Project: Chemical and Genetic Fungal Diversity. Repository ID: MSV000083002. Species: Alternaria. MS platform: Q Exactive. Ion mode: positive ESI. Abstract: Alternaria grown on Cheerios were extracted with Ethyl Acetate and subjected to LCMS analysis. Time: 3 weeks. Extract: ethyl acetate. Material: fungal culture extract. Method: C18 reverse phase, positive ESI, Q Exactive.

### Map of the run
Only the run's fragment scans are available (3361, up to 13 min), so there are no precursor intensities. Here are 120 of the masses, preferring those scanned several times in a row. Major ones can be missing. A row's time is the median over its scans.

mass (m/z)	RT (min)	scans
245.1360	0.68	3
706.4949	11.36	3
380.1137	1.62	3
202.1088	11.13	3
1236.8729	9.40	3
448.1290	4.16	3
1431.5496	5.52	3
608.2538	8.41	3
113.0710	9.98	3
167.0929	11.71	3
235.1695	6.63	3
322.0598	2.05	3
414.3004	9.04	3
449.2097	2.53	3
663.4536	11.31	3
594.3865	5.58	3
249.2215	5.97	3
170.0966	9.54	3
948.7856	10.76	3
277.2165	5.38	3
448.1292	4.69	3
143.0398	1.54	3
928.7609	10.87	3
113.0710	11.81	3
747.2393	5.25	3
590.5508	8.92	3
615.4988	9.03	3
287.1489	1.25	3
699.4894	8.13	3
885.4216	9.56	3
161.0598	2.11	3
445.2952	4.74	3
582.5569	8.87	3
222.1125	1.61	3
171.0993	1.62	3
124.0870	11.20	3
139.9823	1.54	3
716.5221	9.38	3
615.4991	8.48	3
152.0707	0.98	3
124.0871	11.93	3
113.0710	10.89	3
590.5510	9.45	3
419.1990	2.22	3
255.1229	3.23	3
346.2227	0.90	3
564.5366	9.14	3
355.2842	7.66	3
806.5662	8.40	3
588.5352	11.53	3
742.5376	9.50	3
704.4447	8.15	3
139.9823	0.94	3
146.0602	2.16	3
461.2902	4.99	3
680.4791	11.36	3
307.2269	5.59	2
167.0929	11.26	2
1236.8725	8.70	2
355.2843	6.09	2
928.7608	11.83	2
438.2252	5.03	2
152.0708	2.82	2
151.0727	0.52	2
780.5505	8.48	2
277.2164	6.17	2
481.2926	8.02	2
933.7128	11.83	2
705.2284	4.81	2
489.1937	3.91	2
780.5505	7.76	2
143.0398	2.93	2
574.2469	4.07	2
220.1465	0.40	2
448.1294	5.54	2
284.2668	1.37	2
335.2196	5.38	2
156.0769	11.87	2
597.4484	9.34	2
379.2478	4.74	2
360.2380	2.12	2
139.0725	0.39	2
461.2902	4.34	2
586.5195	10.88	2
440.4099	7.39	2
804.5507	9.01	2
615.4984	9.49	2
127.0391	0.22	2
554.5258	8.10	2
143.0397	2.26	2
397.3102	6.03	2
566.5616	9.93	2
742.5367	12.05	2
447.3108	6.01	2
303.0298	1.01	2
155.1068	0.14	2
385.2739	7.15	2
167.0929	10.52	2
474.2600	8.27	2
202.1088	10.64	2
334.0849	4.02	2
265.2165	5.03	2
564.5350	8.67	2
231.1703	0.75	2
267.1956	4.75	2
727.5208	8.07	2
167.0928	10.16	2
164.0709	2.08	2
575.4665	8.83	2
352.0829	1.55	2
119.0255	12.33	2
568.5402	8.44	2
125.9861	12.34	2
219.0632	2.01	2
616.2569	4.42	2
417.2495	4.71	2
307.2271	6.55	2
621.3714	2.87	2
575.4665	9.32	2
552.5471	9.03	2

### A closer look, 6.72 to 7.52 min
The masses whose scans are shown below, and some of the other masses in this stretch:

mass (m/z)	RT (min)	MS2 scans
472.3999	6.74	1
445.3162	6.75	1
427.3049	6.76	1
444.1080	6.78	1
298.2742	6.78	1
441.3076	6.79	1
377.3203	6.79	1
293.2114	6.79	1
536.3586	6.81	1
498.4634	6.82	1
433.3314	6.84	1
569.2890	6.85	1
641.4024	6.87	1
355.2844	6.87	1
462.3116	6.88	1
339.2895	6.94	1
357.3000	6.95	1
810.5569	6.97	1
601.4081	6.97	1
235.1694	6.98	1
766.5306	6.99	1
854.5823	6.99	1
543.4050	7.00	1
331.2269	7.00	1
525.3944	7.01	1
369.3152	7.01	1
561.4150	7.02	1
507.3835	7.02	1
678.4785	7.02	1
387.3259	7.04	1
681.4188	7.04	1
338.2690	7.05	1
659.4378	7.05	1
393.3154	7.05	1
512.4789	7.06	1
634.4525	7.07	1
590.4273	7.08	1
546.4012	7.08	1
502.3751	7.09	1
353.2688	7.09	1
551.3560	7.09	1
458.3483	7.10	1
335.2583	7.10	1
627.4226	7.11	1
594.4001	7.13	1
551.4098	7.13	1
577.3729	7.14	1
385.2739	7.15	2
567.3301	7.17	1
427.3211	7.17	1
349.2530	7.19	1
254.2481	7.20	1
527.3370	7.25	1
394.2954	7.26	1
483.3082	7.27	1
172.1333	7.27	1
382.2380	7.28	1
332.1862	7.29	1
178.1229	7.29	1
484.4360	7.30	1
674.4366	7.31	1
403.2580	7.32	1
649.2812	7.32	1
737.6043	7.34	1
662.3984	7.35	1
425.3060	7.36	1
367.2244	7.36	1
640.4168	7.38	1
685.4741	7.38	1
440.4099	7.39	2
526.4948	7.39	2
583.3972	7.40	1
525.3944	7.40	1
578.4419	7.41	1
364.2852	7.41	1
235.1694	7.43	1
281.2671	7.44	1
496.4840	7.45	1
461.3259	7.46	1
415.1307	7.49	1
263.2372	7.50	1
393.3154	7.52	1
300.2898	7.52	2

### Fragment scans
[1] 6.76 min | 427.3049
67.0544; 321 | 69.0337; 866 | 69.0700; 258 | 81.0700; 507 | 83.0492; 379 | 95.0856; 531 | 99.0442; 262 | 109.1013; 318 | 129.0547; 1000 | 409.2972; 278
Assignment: The ion is C24H43O6+. Confidence 0.96. Likely class: Fatty Acyls.
Peak formulas, by exact mass: 129.0547 C6H9O3+; 109.1013 C8H13+; 99.0442 C5H7O2+; 95.0856 C7H11+; 83.0492 C5H7O+; 81.0700 C6H9+; 69.0700 C5H9+; 69.0337 C4H5O+; 67.0544 C5H7+
Candidates, with the chance of each: CCCCCC=CCC=CCCCCCCCC(=O)OC(CO)C1OCC(O)C1O as [M+H]+ (9%); CCCCCCC(O)CC=CCCCCCCCC(=O)OC(CO)C1OCC(O)C1O as [M+H-H2O]+ (4%); something else (87%)

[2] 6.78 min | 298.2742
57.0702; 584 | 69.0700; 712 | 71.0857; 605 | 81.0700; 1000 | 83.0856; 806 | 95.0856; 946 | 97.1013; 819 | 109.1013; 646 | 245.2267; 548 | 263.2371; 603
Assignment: The ion is C18H36NO2+. Confidence 1.00.
Peak formulas, by exact mass: 263.2371 C18H31O+ loss of H2O + NH3; 245.2267 C18H29+ loss of 2 H2O + NH3; 109.1013 C8H13+; 97.1013 C7H13+; 95.0856 C7H11+; 83.0856 C6H11+; 81.0700 C6H9+; 71.0857 C5H11+; 69.0700 C5H9+; 57.0702 C4H9+

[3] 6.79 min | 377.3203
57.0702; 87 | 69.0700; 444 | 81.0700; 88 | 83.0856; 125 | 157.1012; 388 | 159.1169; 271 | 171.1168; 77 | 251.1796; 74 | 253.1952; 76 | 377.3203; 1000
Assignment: The ion is C28H41+. Confidence 0.99.
Peak formulas, by exact mass: 377.3203 C28H41+ precursor; 253.1952 C19H25+; 251.1796 C19H23+; 171.1168 C13H15+; 159.1169 C12H15+; 157.1012 C12H13+; 83.0856 C6H11+; 81.0700 C6H9+; 69.0700 C5H9+; 57.0702 C4H9+
Candidates for C28H44O2 [M+H-2H2O]+, with the chance of each: CC1=C(C=CC2=CCCC3(C)C2CCC3C(C)C=CC(C)C(C)C)CC(O)CC1O (6%); CC(C)C(C)C=CC(C)C1CCC2C3=C(CCC21C)C1(C)CCC(O)CC1(O)C=C3 (in silico) (5%); something else (89%)

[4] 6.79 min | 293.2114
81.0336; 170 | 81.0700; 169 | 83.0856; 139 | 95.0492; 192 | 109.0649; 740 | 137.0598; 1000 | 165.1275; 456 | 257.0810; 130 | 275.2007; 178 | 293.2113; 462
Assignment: The ion is C18H29O3+. Confidence 0.99.
Peak formulas, by exact mass: 293.2113 C18H29O3+ precursor; 275.2007 C18H27O2+ loss of H2O; 165.1275 C11H17O+; 137.0598 C8H9O2+; 109.0649 C7H9O+; 95.0492 C6H7O+; 83.0856 C6H11+; 81.0700 C6H9+; 81.0336 C5H5O+

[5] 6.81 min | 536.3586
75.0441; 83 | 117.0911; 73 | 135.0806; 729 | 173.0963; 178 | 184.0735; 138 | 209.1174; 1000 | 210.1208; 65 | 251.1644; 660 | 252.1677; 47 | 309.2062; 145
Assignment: C30H50NO7+; most likely C30H46O7 as [M+NH4]+. No structure assigned. Confidence 0.97. Likely class: Benzene and substituted derivatives.
Peak formulas, by exact mass: 309.2062 C18H29O4+; 251.1644 C15H23O3+; 209.1174 C12H17O3+; 173.0963 C12H13O+; 135.0806 C9H11O+; 117.0911 C6H13O2+; 75.0441 C3H7O2+

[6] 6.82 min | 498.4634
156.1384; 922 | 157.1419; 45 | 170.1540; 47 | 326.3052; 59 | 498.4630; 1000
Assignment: C29H60N3O3+; most likely C29H59N3O3 as [M+H]+. No structure assigned. Confidence 0.73.
Peak formulas, by exact mass: 498.4630 C29H60N3O3+ precursor; 326.3052 C20H40NO2+; 170.1540 C10H20NO+; 156.1384 C9H18NO+

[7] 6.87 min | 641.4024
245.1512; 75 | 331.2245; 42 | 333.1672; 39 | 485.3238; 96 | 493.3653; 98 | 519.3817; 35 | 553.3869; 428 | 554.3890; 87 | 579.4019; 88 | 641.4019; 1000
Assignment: C36H58NaO8+; most likely C36H58O8 as [M+Na]+. No structure assigned. Confidence 0.98.
Peak formulas, by exact mass: 641.4019 C36H58NaO8+ precursor; 579.4019 C35H56NaO5+ loss of CH2O3; 553.3869 C33H54NaO5+ loss of C3H4O3; 519.3817 C33H52NaO3+; 493.3653 C31H50NaO3+; 485.3238 C28H46NaO5+; 333.1672 C17H26NaO5+; 331.2245 C19H32NaO3+; 245.1512 C14H22NaO2+

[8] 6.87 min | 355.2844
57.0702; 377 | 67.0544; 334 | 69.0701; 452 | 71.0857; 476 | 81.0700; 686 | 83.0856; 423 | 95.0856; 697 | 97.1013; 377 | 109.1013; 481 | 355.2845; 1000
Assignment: The ion is C21H39O4+. Confidence 1.00.
Peak formulas, by exact mass: 355.2845 C21H39O4+ precursor; 109.1013 C8H13+; 97.1013 C7H13+; 95.0856 C7H11+; 83.0856 C6H11+; 81.0700 C6H9+; 71.0857 C5H11+; 69.0701 C5H9+; 67.0544 C5H7+; 57.0702 C4H9+

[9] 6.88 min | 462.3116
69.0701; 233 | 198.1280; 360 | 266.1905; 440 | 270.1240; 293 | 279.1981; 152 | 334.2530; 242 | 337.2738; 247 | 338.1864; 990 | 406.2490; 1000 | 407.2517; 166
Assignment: Formula C29H39N3O2, ion [M+H]+. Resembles echinulin (C=CC(C)(C)c1[nH]c2c(CC=C(C)C)cc(CC=C(C)C)cc2c1CC1NC(=O)C(C)NC1=O) but not peak for peak; possibly an isomer. Class: Organic acids and derivatives / Carboxylic acids and derivatives.
Peak formulas, by exact mass: 406.2490 C25H32N3O2+ loss of C4H8; 338.1864 C20H24N3O2+; 334.2530 C24H32N+; 279.1981 C20H25N+•; 270.1240 C15H16N3O2+; 266.1905 C19H24N+; 198.1280 C14H16N+

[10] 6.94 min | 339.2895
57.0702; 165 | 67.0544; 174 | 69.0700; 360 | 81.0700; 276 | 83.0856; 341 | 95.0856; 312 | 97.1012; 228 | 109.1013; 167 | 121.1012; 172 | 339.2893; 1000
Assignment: The ion is C21H39O3+. Confidence 1.00. Likely class: Glycerolipids.
Peak formulas, by exact mass: 339.2893 C21H39O3+ precursor; 109.1013 C8H13+; 97.1012 C7H13+; 95.0856 C7H11+; 83.0856 C6H11+; 81.0700 C6H9+; 69.0700 C5H9+; 67.0544 C5H7+; 57.0702 C4H9+

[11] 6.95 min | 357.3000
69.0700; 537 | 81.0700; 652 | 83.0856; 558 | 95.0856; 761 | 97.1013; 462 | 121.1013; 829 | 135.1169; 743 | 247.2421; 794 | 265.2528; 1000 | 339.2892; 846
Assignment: Lipid MG 18:1 (C21H40O4, [M+H]+), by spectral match. Class: monoacylglycerol.
Peak formulas, by exact mass: 339.2892 C21H39O3+ loss of H2O; 265.2528 C18H33O+ loss of C3H8O3; 247.2421 C18H31+; 135.1169 C10H15+; 97.1013 C7H13+; 95.0856 C7H11+; 83.0856 C6H11+; 81.0700 C6H9+; 69.0700 C5H9+

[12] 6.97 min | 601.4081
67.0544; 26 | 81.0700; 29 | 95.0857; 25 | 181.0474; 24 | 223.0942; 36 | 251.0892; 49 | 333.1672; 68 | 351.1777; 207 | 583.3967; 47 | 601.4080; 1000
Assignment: C34H58NaO7+; most likely C34H58O7 as [M+Na]+. No structure assigned. Confidence 0.97.
Peak formulas, by exact mass: 601.4080 C34H58NaO7+ precursor; 583.3967 C34H56NaO6+ loss of H2O; 351.1777 C17H28NaO6+; 333.1672 C17H26NaO5+; 251.0892 C11H16NaO5+; 223.0942 C10H16NaO4+; 181.0474 C7H10NaO4+; 95.0857 C7H11+; 81.0700 C6H9+; 67.0544 C5H7+

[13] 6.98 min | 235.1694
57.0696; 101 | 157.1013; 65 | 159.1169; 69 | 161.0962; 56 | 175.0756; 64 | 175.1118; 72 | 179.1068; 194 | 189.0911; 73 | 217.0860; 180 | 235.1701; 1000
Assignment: C15H23O2+; most likely C15H22O2 as [M+H]+. No structure assigned. Confidence 0.93.
Peak formulas, by exact mass: 235.1701 C15H23O2+ precursor; 179.1068 C11H15O2+ loss of C4H8; 175.1118 C12H15O+ loss of C3H8O; 161.0962 C11H13O+ loss of C4H10O; 159.1169 C12H15+ loss of C3H8O2; 157.1013 C12H13+; 57.0696 C4H9+
Candidates for C15H22O2 [M+H]+, with the chance of each: 3,5-Ditert-butyl-4-hydroxybenzaldehyde, CC(C)(C)c1cc(C=O)cc(C(C)(C)C)c1O (37%); 3,5-Di-tert-butylsalicylaldehyde, CC(C)(C)c1cc(C=O)c(O)c(C(C)(C)C)c1 (19%); 3,5-Di-tert-butylbenzoic acid, CC(C)(C)c1cc(C(=O)O)cc(C(C)(C)C)c1 (4%); something else (40%)

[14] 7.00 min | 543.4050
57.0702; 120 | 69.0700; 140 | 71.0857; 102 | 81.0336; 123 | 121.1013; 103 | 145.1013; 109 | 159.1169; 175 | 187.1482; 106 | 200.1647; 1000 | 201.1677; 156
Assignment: The ion is C34H55O5+. This ion alone may not settle the call.

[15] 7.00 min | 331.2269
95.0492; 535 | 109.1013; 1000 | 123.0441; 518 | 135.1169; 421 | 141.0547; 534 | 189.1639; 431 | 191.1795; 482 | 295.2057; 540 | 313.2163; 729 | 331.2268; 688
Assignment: The ion is C21H31O3+. Confidence 1.00. Likely class: Prenol lipids.
Peak formulas, by exact mass: 331.2268 C21H31O3+ precursor; 313.2163 C21H29O2+ loss of H2O; 295.2057 C21H27O+ loss of 2 H2O; 191.1795 C14H23+; 189.1639 C14H21+; 141.0547 C7H9O3+; 135.1169 C10H15+; 123.0441 C7H7O2+; 109.1013 C8H13+; 95.0492 C6H7O+

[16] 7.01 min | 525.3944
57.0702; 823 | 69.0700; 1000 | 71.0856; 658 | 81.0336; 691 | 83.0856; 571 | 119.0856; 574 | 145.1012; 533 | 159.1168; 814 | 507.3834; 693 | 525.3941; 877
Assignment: The ion is C34H53O4+. Confidence 1.00. Likely class: Prenol lipids.
Peak formulas, by exact mass: 525.3941 C34H53O4+ precursor; 507.3834 C34H51O3+ loss of H2O; 159.1168 C12H15+; 145.1012 C11H13+; 119.0856 C9H11+; 83.0856 C6H11+; 81.0336 C5H5O+; 71.0856 C5H11+; 69.0700 C5H9+; 57.0702 C4H9+

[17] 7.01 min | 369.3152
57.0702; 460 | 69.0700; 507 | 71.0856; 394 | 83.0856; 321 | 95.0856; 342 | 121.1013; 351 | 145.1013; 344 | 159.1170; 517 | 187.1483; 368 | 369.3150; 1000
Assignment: The ion is C26H41O+. Confidence 0.98.
Peak formulas, by exact mass: 369.3150 C26H41O+ precursor; 187.1483 C14H19+; 159.1170 C12H15+; 145.1013 C11H13+; 95.0856 C7H11+; 83.0856 C6H11+; 71.0856 C5H11+; 69.0700 C5H9+; 57.0702 C4H9+

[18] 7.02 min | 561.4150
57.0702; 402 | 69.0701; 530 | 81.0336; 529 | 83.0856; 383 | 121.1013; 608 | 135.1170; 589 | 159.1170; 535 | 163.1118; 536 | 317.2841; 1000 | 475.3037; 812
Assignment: The ion is C34H57O6+. Confidence 0.97.
Peak formulas, by exact mass: 317.2841 C22H37O+; 163.1118 C11H15O+; 159.1170 C12H15+; 135.1170 C10H15+; 83.0856 C6H11+; 81.0336 C5H5O+; 69.0701 C5H9+; 57.0702 C4H9+

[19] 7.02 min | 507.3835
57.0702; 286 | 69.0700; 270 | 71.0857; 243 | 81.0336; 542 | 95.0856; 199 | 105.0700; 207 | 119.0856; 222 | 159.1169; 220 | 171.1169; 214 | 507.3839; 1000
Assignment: Best ion formula, uncertain: C34H51O3+. Confidence 0.89.
Peak formulas, by exact mass: 507.3839 C34H51O3+ precursor; 171.1169 C13H15+; 159.1169 C12H15+; 119.0856 C9H11+; 105.0700 C8H9+; 95.0856 C7H11+; 81.0336 C5H5O+; 71.0857 C5H11+; 69.0700 C5H9+; 57.0702 C4H9+

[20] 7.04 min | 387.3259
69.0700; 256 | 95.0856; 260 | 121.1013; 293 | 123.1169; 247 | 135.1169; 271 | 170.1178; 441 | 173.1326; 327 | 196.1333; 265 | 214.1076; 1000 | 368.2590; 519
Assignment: Best ion formula, uncertain: C26H43O2+. Confidence 0.57.
Peak formulas, by exact mass: 173.1326 C13H17+; 135.1169 C10H15+; 123.1169 C9H15+; 95.0856 C7H11+; 69.0700 C5H9+

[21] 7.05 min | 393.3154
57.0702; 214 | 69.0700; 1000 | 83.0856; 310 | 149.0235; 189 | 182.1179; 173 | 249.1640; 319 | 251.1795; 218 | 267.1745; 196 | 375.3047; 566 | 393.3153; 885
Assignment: The ion is C28H41O+. Confidence 0.96. Likely class: Steroids and steroid derivatives.
Peak formulas, by exact mass: 393.3153 C28H41O+ precursor; 375.3047 C28H39+ loss of H2O; 267.1745 C19H23O+; 251.1795 C19H23+; 249.1640 C19H21+; 83.0856 C6H11+; 69.0700 C5H9+; 57.0702 C4H9+

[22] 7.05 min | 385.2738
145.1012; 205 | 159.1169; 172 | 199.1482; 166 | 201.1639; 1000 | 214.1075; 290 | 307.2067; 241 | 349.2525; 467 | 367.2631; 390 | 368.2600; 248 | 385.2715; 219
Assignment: The ion is C25H37O3+. Confidence 1.00.
Peak formulas, by exact mass: 385.2715 C25H37O3+ precursor; 367.2631 C25H35O2+ loss of H2O; 349.2525 C25H33O+ loss of 2 H2O; 307.2067 C22H27O+; 201.1639 C15H21+; 199.1482 C15H19+; 159.1169 C12H15+; 145.1012 C11H13+

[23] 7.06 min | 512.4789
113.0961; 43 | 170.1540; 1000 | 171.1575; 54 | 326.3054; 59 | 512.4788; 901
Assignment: Best ion formula, uncertain: C30H62N3O3+. Confidence 0.67.
Peak formulas, by exact mass: 512.4788 C30H62N3O3+ precursor; 326.3054 C20H40NO2+; 170.1540 C10H20NO+; 113.0961 C7H13O+

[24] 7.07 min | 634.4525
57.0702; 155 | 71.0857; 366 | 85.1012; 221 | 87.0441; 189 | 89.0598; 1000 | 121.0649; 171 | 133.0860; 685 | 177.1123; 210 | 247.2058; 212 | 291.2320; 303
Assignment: C33H60O10, seen as [M+NH4]+. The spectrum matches Nonoxynol-9, CCCCCCCCCc1ccc(OCCOCCOCCOCCOCCOCCOCCOCCOCCO)cc1 (MSI level 2). Class: Benzenoids / Phenol ethers.
Peak formulas, by exact mass: 291.2320 C19H31O2+ (*CCOCCOc1ccc(CCCCCCCCC)cc1); 247.2058 C17H27O+ (*CCOc1ccc(CCCCCCCCC)cc1); 177.1123 C8H17O4+ (*CCOCCOCCOCCO); 133.0860 C6H13O3+ (*CCOCCOCCO); 121.0649 C8H9O+; 89.0598 C4H9O2+ (*CCOCCO); 87.0441 C4H7O2+; 85.1012 C6H13+ (*CCCCCC); 71.0857 C5H11+ (*CCCCC); 57.0702 C4H9+ (*CCCC)

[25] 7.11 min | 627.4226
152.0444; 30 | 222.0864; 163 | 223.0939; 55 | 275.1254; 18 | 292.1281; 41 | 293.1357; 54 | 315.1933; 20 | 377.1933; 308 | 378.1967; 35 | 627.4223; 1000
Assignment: Unknown.

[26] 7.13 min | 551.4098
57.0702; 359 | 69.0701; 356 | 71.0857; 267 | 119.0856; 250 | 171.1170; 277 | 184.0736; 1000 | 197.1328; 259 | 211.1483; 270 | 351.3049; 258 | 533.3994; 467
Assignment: The ion is best explained as C36H55O4+.
Peak formulas, by exact mass: 533.3994 C36H53O3+ loss of H2O; 351.3049 C26H39+; 211.1483 C16H19+; 197.1328 C15H17+; 171.1170 C13H15+; 119.0856 C9H11+; 71.0857 C5H11+; 69.0701 C5H9+; 57.0702 C4H9+

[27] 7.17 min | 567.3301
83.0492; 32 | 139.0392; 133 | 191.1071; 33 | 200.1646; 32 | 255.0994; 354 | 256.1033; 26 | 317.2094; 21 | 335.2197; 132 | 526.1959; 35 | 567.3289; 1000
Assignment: C32H48NaO7+; most likely C32H48O7 as [M+Na]+. No structure assigned. Confidence 0.97.
Peak formulas, by exact mass: 567.3289 C32H48NaO7+ precursor; 335.2197 C18H32NaO4+; 317.2094 C18H30NaO3+; 255.0994 C14H16NaO3+; 191.1071 C12H15O2+; 139.0392 C7H7O3+; 83.0492 C5H7O+

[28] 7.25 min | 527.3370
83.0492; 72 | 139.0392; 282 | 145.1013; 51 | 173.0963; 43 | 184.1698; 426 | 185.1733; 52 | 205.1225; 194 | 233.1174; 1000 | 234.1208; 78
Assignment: Best ion formula, uncertain: C32H47O6+. This ion alone may not settle the call. Confidence 0.85.
Peak formulas, by exact mass: 233.1174 C14H17O3+; 205.1225 C13H17O2+; 173.0963 C12H13O+; 145.1013 C11H13+; 139.0392 C7H7O3+; 83.0492 C5H7O+

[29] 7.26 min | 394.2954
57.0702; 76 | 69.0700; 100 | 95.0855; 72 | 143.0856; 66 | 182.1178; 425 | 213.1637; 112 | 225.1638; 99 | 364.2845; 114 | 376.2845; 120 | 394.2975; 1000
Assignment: The ion is C23H40NO4+. Confidence 0.97.
Peak formulas, by exact mass: 394.2975 C23H40NO4+ precursor; 376.2845 C23H38NO3+ loss of H2O; 364.2845 C22H38NO3+ loss of CH2O; 213.1637 C16H21+; 182.1178 C10H16NO2+; 143.0856 C11H11+; 95.0855 C7H11+; 69.0700 C5H9+; 57.0702 C4H9+

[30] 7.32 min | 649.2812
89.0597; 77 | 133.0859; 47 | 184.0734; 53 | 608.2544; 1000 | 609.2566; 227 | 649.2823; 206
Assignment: Ranked ion formulas (unconfirmed): C28H45N2O15+ 0.10. Low-mass fragments fit 89.0597 C4H9O2+.

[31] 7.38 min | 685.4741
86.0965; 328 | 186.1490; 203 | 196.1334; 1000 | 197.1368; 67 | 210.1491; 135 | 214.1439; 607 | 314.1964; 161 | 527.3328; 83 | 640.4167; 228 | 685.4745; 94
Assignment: The ion is C35H65N4O9+. Confidence 0.99. Likely class: Peptidomimetics.
Peak formulas, by exact mass: 685.4745 C35H65N4O9+ precursor; 640.4167 C33H58N3O9+ loss of C2H7N; 527.3328 C27H47N2O8+; 314.1964 C16H28NO5+; 214.1439 C11H20NO3+; 210.1491 C12H20NO2+; 196.1334 C11H18NO2+; 186.1490 C10H20NO2+; 86.0965 C5H12N+

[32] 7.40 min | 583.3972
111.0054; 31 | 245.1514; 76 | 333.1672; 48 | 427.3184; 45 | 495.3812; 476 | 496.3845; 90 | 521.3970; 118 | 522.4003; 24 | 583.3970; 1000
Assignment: C34H56NaO6+; most likely C34H56O6 as [M+Na]+. No structure assigned. Confidence 0.95. Likely class: Prenol lipids.
Peak formulas, by exact mass: 583.3970 C34H56NaO6+ precursor; 521.3970 C33H54NaO3+ loss of CH2O3; 495.3812 C31H52NaO3+ loss of C3H4O3; 427.3184 C26H44NaO3+; 333.1672 C17H26NaO5+; 245.1514 C14H22NaO2+; 111.0054 C3H4NaO3+

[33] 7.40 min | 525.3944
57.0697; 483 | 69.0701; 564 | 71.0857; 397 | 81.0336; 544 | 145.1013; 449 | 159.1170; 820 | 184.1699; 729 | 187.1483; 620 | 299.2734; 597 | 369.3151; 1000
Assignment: The ion is C34H53O4+. Confidence 1.00. Likely class: Prenol lipids.
Peak formulas, by exact mass: 369.3151 C26H41O+; 299.2734 C22H35+; 187.1483 C14H19+; 159.1170 C12H15+; 145.1013 C11H13+; 81.0336 C5H5O+; 71.0857 C5H11+; 69.0701 C5H9+; 57.0697 C4H9+

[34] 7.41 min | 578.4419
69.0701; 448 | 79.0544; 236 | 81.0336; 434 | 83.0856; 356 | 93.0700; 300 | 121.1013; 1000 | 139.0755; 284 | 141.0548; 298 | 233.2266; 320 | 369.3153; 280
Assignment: Comes out with scan 32, and the two masses fit one molecule, C34H56O6, as [M+Na]+ there and [M+NH4]+ here. That would make the ion C34H60NO6+.
Peak formulas, by exact mass: 369.3153 C26H41O+; 233.2266 C17H29+; 141.0548 C7H9O3+; 139.0755 C8H11O2+; 93.0700 C7H9+; 83.0856 C6H11+; 81.0336 C5H5O+; 79.0544 C6H7+; 69.0701 C5H9+

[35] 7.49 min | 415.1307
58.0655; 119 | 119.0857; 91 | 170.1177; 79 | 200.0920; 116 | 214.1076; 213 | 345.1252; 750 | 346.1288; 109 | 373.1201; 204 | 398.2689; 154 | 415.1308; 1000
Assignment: C23H24ClO5+; most likely C23H23ClO5 as [M+H]+. No structure assigned. Confidence 0.71.
Peak formulas, by exact mass: 415.1308 C23H24ClO5+ precursor; 373.1201 C21H22ClO4+ loss of C2H2O; 345.1252 C20H22ClO3+ loss of C3H2O2; 119.0857 C9H11+
Candidates for C23H23ClO5 [M+H]+, with the chance of each: Rubrorotiorin, CCC(C)C=C(C)C=CC1=CC2=C(Cl)C(=O)C3(C)OC(=O)C(C(C)=O)=C3C2=CO1 (43%); CCC(C)C=C(C)C=CC1=CC2=C(Cl)C3=C(C(C)=O)C(=O)OC3(C)C(=O)C2=CO1 (11%); something else (46%)

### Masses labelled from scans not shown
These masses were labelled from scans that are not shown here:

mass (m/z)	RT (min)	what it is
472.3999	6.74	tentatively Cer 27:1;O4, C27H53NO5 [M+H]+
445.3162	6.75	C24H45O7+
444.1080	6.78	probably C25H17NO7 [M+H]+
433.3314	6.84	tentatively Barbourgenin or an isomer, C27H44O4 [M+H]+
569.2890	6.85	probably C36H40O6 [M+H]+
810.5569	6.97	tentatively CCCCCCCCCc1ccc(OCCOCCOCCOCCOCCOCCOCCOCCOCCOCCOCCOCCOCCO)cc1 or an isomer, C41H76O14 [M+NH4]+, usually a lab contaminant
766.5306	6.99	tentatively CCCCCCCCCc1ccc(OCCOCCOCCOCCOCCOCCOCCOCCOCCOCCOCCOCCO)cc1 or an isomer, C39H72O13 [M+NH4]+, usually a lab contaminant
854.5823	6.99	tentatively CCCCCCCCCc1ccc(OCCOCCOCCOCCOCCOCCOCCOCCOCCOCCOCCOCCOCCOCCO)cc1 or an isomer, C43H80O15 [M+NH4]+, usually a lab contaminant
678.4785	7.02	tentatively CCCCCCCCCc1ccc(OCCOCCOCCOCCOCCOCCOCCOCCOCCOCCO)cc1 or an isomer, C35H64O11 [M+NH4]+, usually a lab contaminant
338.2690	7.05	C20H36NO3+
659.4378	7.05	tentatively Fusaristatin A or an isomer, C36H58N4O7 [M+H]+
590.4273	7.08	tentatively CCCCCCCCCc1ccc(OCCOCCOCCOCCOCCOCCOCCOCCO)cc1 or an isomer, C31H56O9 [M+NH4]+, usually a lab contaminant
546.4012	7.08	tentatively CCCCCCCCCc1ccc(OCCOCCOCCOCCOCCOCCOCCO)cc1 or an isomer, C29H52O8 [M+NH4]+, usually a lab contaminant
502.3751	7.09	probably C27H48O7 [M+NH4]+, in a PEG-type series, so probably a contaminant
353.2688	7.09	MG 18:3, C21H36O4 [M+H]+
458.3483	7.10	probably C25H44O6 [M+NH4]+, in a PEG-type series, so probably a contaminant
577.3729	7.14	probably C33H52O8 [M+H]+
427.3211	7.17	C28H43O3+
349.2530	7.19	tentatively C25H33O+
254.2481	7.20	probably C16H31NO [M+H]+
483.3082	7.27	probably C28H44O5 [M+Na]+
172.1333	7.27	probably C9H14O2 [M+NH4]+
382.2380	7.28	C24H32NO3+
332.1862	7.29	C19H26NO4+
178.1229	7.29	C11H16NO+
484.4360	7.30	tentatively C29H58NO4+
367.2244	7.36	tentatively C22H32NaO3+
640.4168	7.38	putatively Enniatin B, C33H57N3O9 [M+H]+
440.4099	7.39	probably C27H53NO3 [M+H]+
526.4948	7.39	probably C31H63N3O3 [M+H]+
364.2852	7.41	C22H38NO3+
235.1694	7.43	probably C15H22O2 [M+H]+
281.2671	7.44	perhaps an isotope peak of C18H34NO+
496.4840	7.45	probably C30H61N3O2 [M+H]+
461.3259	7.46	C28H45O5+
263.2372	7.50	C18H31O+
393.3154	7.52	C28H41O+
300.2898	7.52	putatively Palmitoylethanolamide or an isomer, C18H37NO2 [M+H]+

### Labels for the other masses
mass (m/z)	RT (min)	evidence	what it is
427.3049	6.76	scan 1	C24H43O6+
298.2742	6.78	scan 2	C18H36NO2+
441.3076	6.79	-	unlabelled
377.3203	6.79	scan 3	C28H41+
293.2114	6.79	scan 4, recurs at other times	C18H29O3+ (perhaps background, or a peak's tail)
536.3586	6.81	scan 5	probably C30H46O7 [M+NH4]+
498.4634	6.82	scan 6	probably C29H59N3O3 [M+H]+
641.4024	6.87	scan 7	probably C36H58O8 [M+Na]+
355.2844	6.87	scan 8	C21H39O4+
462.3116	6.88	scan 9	tentatively echinulin or an isomer, C29H39N3O2 [M+H]+
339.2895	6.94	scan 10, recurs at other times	C21H39O3+ (perhaps background, or a peak's tail)
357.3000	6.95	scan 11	putatively MG 18:1, C21H40O4 [M+H]+
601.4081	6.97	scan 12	probably C34H58O7 [M+Na]+
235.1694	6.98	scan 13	probably C15H22O2 [M+H]+
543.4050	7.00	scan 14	probably C34H55O5+
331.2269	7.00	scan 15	C21H31O3+
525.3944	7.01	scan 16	C34H53O4+
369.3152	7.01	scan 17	C26H41O+
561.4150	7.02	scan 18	C34H57O6+
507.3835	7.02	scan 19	tentatively C34H51O3+
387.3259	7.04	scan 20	tentatively C26H43O2+
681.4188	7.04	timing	probably [M+Na]+ of the molecule that gives 659.4378 (tentatively Fusaristatin A or an isomer)
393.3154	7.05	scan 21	C28H41O+
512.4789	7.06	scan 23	tentatively C30H62N3O3+
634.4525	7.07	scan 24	putatively Nonoxynol-9, C33H60O10 [M+NH4]+, usually a lab contaminant
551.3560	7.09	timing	probably [M+Na]+ of the molecule that gives 546.4012 (tentatively CCCCCCCCCc1ccc(OCCOCCOCCOCCOCCOCCOCCO)cc1 or an isomer), usually a lab contaminant
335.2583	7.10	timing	probably [M+H-H2O]+ of the molecule that gives 353.2688 (MG 18:3)
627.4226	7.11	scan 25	unlabelled
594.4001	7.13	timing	probably [M+NH4]+ of the molecule that gives 577.3729 (C33H52O8)
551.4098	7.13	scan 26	C36H55O4+
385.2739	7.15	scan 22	C25H37O3+
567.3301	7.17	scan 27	probably C32H48O7 [M+Na]+
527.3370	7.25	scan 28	tentatively C32H47O6+
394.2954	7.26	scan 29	C23H40NO4+
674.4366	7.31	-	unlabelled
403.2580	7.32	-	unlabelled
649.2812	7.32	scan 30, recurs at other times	unlabelled (perhaps background, or a peak's tail)
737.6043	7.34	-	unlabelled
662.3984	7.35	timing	probably [M+Na]+ of the molecule that gives 640.4168 (putatively Enniatin B)
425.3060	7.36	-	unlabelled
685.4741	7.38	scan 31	C35H65N4O9+
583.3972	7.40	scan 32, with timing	probably [M+Na]+ of the molecule that gives 578.4419 (C34H56O6)
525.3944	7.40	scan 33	C34H53O4+
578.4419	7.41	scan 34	probably C34H56O6 [M+NH4]+
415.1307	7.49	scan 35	probably C23H23ClO5 [M+H]+

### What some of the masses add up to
- At 7.05 min, 2 masses probably come from one molecule, tentatively Fusaristatin A or an isomer (C36H58N4O7): 659.4378 [M+H]+ and 681.4188 [M+Na]+.
- At 7.08 min, 2 masses probably come from one molecule, tentatively CCCCCCCCCc1ccc(OCCOCCOCCOCCOCCOCCOCCO)cc1 or an isomer (C29H52O8), usually a lab contaminant: 546.4012 [M+NH4]+ and 551.3560 [M+Na]+.
- At 7.09 min, 2 masses probably come from one molecule, MG 18:3 (C21H36O4): 353.2688 [M+H]+ and 335.2583 [M+H-H2O]+.
- At 7.14 min, 2 masses probably come from one molecule, C33H52O8: 577.3729 [M+H]+ and 594.4001 [M+NH4]+.
- At 7.38 min, 2 masses probably come from one molecule, putatively Enniatin B (C33H57N3O9): 640.4168 [M+H]+ and 662.3984 [M+Na]+.
- At 7.41 min, 2 masses probably come from one molecule, C34H56O6: 578.4419 [M+NH4]+ and 583.3972 [M+Na]+.